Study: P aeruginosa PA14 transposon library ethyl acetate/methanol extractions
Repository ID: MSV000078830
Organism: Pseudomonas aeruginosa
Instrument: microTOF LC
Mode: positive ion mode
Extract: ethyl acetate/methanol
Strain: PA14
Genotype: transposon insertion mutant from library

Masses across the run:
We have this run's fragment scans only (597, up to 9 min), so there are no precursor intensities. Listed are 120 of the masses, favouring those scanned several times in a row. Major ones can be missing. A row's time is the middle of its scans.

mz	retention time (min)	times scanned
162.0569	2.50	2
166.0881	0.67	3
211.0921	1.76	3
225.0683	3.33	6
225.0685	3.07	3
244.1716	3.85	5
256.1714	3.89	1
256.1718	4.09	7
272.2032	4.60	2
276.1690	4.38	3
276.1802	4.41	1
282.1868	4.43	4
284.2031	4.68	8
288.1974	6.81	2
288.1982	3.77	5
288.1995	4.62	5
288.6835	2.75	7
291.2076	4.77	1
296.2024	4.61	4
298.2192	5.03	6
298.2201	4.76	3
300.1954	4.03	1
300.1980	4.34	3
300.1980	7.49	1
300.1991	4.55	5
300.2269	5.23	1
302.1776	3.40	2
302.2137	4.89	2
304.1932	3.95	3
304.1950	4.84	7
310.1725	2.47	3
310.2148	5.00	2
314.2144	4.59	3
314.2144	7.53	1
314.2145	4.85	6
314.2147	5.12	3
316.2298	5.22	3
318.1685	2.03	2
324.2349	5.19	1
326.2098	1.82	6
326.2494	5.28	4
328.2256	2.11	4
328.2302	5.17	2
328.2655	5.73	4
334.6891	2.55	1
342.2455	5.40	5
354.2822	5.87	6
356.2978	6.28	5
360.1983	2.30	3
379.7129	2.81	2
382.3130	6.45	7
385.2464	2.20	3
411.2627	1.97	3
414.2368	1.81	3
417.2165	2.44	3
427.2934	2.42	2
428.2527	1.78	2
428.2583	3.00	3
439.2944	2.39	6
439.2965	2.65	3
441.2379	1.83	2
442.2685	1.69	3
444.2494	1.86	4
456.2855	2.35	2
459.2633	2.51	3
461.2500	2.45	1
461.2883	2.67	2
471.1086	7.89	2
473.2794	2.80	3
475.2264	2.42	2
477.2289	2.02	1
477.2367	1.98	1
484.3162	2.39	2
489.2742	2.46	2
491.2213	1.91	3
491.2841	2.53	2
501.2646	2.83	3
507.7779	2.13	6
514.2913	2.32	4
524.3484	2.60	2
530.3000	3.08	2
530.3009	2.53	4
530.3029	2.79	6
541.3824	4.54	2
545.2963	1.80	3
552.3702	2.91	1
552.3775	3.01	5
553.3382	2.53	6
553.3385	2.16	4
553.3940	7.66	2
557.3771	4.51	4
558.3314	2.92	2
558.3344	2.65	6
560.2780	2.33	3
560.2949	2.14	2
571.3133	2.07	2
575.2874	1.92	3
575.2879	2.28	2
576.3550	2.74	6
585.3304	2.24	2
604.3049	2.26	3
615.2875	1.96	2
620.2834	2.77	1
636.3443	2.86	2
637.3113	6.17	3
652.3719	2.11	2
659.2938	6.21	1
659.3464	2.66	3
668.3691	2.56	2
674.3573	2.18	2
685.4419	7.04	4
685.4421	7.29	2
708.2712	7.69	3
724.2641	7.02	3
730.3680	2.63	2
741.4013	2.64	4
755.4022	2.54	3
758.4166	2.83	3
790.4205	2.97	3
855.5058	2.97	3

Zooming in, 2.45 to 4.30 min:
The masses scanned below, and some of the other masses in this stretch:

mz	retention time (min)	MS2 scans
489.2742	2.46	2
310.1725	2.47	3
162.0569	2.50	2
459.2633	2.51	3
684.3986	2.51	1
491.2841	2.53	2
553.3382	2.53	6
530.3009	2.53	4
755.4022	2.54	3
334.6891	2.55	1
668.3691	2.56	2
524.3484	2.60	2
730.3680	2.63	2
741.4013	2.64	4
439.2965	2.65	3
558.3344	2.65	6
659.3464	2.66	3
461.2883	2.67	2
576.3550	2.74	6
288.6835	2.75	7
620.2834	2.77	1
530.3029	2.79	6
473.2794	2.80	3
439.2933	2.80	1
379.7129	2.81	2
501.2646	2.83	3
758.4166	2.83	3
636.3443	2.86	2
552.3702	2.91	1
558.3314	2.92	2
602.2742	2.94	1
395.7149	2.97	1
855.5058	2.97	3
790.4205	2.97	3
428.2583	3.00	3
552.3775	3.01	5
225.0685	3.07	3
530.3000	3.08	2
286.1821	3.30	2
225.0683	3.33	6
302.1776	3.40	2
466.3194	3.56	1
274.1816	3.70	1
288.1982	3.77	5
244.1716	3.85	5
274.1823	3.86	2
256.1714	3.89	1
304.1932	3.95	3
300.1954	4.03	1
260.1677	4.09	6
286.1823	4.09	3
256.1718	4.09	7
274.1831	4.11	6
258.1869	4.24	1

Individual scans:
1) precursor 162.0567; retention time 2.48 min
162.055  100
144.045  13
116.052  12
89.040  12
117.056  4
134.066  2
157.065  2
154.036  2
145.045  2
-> Composition C9H8NO2+; not identified further. A better scan would help confirm this.

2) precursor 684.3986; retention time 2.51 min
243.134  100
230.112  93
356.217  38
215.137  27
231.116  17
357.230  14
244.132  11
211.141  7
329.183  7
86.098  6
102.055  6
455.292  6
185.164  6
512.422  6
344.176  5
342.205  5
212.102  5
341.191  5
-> C31H54N7O10+; most likely C31H53N7O10 as [M+H]+. No structure assigned.
Annotated peaks:
  212.102: C9H14N3O3+
  211.141: C6H19N4O4+
  185.164: C10H21N2O+
  102.055: C4H8NO2+
  86.098: C5H12N+

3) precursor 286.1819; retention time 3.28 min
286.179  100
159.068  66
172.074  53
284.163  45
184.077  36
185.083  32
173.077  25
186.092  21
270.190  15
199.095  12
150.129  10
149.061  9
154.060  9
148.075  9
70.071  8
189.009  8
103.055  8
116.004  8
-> Best ion formula, uncertain: C18H24NO2+. A better scan would help confirm this.

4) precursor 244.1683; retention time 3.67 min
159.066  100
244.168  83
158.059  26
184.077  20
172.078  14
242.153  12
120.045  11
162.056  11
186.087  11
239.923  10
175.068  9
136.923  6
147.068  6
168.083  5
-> Best ion formula, uncertain: C16H22NO+. A better scan would help confirm this.
Annotated peaks:
  244.168: C16H22NO+ precursor
  158.059: C10H8NO+ (loss of C6H14)
  120.045: C7H6NO+ (loss of C9H16)
Possible structures for C16H21NO [M+H]+ (probability):
  HHQ, CCCCCCCc1cc(=O)c2ccccc2[nH]1, p=12%
  2-(5-methylhexyl)-1H-quinolin-4-one, CC(C)CCCCc1cc(=O)c2ccccc2[nH]1, p=11%
  something else, p=77%

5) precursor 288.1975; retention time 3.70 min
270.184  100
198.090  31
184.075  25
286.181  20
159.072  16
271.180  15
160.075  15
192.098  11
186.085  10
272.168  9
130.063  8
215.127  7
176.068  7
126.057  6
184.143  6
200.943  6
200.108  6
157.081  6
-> Best ion formula, uncertain: C18H26NO2+.

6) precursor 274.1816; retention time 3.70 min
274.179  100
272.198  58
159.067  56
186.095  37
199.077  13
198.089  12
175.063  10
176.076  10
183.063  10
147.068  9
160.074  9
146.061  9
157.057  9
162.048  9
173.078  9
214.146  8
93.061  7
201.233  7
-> Best ion formula, uncertain: C17H24NO2+. Another ion of the same compound would help confirm this.

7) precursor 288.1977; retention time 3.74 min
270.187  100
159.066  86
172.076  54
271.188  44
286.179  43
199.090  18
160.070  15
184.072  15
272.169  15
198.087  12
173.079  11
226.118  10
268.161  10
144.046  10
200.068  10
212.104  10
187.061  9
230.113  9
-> Best ion formula, uncertain: C18H26NO2+. A better scan would help confirm this. Some main peaks are unassigned, so the spectrum may be mixed.

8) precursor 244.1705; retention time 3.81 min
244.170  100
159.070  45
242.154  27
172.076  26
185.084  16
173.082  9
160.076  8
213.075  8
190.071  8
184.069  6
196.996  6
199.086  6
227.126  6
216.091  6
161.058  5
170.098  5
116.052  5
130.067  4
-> C16H22NO+; most likely C16H21NO as [M+H]+. No structure assigned.

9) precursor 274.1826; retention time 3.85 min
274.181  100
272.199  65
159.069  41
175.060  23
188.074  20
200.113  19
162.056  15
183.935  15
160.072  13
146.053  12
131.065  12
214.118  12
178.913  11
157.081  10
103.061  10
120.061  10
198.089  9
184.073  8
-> Best ion formula, uncertain: C17H24NO2+. A better scan would help confirm this. Some main peaks are unassigned, so the spectrum may be mixed.

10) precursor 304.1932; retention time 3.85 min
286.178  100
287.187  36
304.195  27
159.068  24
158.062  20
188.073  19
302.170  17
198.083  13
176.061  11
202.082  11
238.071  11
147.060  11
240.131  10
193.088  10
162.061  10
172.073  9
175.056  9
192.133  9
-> Best ion formula, uncertain: C18H26NO3+.
Annotated peaks:
  286.178: C18H24NO2+ (loss of H2O)

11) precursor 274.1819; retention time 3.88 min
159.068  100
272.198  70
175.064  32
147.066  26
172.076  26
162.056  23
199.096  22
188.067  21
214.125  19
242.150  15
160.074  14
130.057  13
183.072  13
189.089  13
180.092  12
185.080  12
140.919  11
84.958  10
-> Probably not a sample metabolite as such: calcium adduct ion, CaC16H28N+.

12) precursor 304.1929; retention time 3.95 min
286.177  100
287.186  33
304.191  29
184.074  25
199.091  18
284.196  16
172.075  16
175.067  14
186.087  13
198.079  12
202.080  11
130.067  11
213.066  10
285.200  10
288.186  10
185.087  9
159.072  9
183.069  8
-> Best ion formula, uncertain: C18H26NO3+. A better scan would help confirm this.
Annotated peaks:
  304.191: C18H26NO3+ precursor
  286.177: C18H24NO2+ (loss of H2O)
  172.075: C11H10NO+ (loss of C7H16O2)
  130.067: C9H8N+ (loss of C9H18O3)

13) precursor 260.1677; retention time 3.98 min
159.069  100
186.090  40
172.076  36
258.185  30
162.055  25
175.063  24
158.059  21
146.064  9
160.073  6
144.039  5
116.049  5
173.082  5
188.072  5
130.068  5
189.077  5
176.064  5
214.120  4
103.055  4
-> Probably not a sample metabolite as such: calcium adduct ion, CaC15H26N+.

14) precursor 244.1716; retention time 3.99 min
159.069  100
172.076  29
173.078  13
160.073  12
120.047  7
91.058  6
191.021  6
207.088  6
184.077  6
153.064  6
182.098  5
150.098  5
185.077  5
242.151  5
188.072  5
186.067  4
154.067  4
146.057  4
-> C16H22NO+; most likely C16H21NO as [M+H]+. No structure assigned. A better scan would help confirm this.
Annotated peaks:
  182.098: C13H12N+
  172.076: C11H10NO+ (loss of C5H12)
Possible structures for C16H21NO [M+H]+ (probability):
  HHQ, CCCCCCCc1cc(=O)c2ccccc2[nH]1, p=35%
  2-(5-methylhexyl)-1H-quinolin-4-one, CC(C)CCCCc1cc(=O)c2ccccc2[nH]1, p=3%
  something else, p=62%

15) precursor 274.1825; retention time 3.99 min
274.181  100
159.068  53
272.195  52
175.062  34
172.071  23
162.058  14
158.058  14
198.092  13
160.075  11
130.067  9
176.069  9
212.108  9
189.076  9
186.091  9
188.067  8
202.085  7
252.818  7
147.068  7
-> Probably not a sample metabolite as such: calcium adduct ion, CaC16H28N+.

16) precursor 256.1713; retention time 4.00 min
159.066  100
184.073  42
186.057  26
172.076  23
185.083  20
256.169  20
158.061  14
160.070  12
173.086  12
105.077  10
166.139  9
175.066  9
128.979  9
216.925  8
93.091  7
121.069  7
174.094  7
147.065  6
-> Probably not a sample metabolite as such: calcium adduct ion, CaC13H28O2+.

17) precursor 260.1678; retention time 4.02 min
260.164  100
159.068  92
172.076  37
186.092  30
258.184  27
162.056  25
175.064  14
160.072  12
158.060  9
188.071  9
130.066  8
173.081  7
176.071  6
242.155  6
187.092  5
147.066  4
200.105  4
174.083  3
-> Probably not a sample metabolite as such: calcium adduct ion, CaC15H26N+.

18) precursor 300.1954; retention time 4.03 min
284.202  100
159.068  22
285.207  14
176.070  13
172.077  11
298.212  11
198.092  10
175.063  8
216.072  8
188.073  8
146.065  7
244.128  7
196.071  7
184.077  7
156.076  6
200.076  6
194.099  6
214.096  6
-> C19H26NO2+; most likely C19H25NO2 as [M+H]+. No structure assigned.

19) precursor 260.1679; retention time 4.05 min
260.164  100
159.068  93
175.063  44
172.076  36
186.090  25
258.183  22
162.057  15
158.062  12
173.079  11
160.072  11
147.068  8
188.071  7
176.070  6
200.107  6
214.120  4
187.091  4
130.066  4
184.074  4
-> Probably not a sample metabolite as such: calcium adduct ion, CaC15H26N+.

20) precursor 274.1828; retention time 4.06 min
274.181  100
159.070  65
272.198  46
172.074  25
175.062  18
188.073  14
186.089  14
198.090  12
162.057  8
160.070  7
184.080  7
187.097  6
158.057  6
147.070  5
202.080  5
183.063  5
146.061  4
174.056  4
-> Probably not a sample metabolite as such: calcium adduct ion, CaC16H28N+.

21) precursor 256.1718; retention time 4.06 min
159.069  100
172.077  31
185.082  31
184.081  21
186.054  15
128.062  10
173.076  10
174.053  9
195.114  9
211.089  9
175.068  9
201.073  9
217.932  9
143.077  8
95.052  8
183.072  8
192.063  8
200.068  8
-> Best ion formula, uncertain: C17H22NO+. Likely class: Quinolines and derivatives.
Annotated peaks:
  172.077: C11H10NO+ (loss of C6H12)

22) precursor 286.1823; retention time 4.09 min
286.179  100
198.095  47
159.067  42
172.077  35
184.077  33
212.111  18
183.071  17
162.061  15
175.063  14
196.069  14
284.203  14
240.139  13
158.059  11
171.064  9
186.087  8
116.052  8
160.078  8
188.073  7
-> Composition C18H24NO2+; not identified further.

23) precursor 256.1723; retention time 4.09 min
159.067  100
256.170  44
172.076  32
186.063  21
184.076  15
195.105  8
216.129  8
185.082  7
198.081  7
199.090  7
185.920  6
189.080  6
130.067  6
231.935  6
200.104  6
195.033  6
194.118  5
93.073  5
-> Probably not a sample metabolite as such: calcium adduct ion, CaC13H28O2+.

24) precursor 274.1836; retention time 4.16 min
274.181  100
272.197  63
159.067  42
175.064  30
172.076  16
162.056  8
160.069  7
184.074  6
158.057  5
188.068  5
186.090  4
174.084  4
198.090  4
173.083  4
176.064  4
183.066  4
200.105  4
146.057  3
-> Probably not a sample metabolite as such: calcium adduct ion, CaC16H28N+.

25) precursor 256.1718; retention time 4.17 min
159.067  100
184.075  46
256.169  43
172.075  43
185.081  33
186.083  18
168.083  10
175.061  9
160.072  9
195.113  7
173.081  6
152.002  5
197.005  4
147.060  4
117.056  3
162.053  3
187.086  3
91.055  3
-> Probably not a sample metabolite as such: calcium adduct ion, CaC13H28O2+.

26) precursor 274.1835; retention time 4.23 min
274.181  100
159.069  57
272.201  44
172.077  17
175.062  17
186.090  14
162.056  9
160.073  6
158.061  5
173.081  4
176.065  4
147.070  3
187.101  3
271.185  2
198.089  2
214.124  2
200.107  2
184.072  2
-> Probably not a sample metabolite as such: calcium adduct ion, CaC16H28N+.

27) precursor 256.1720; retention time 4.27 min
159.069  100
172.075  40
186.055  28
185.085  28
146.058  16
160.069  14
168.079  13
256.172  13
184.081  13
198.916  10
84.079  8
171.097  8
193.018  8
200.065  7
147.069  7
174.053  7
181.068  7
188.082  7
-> Probably not a sample metabolite as such: calcium adduct ion, CaC13H28O2+.

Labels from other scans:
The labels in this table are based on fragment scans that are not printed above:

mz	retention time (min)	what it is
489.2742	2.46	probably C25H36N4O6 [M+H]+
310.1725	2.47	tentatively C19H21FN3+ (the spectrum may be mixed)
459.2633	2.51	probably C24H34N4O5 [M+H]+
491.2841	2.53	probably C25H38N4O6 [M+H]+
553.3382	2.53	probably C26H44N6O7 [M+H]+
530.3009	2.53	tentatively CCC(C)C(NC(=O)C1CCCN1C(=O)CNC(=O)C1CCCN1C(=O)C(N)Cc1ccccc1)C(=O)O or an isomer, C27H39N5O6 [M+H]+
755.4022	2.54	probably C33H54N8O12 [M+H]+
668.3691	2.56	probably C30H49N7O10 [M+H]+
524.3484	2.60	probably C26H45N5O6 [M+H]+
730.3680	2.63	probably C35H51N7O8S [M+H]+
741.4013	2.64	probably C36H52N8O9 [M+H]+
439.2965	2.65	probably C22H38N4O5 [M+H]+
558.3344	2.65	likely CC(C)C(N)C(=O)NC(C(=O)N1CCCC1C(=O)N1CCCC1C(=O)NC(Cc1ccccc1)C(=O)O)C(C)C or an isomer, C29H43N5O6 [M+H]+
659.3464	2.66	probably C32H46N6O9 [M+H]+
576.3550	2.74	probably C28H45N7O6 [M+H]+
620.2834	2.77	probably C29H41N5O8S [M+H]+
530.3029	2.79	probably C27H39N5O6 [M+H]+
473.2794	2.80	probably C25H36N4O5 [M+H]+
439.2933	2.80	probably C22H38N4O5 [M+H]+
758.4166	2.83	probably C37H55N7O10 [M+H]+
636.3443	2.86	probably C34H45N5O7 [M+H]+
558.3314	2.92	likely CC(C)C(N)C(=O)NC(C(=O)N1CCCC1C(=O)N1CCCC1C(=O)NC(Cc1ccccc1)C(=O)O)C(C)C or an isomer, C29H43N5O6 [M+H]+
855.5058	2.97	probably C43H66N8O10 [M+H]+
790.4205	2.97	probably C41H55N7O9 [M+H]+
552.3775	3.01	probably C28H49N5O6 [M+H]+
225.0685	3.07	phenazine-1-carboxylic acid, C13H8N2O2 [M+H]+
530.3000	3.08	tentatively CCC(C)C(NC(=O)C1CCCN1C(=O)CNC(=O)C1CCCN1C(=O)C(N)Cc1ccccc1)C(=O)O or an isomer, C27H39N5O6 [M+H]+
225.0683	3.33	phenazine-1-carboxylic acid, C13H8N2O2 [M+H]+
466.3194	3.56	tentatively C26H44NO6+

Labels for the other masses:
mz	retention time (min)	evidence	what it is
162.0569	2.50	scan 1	probably C9H8NO2+
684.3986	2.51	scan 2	probably C31H53N7O10 [M+H]+
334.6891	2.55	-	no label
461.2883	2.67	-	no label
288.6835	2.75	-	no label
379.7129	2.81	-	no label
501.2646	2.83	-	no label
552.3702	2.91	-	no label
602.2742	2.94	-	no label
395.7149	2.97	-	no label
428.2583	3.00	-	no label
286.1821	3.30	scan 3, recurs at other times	tentatively C18H24NO2+ (perhaps background, or a peak's tail)
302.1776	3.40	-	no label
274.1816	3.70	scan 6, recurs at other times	tentatively C17H24NO2+ (perhaps background, or a peak's tail)
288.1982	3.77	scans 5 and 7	tentatively C18H26NO2+
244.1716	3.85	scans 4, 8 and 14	probably C16H21NO [M+H]+
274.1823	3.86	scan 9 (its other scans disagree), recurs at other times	tentatively C17H24NO2+ (the spectrum may be mixed) (perhaps background, or a peak's tail)
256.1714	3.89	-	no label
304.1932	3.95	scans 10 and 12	tentatively C18H26NO3+
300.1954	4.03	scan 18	probably C19H25NO2 [M+H]+
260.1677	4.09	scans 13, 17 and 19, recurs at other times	probably a calcium adduct ion (perhaps background, or a peak's tail)
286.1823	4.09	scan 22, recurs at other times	probably C18H24NO2+ (perhaps background, or a peak's tail)
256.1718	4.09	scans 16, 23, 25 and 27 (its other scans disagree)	probably a calcium adduct ion
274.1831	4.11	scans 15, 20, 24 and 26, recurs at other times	probably a calcium adduct ion (perhaps background, or a peak's tail)
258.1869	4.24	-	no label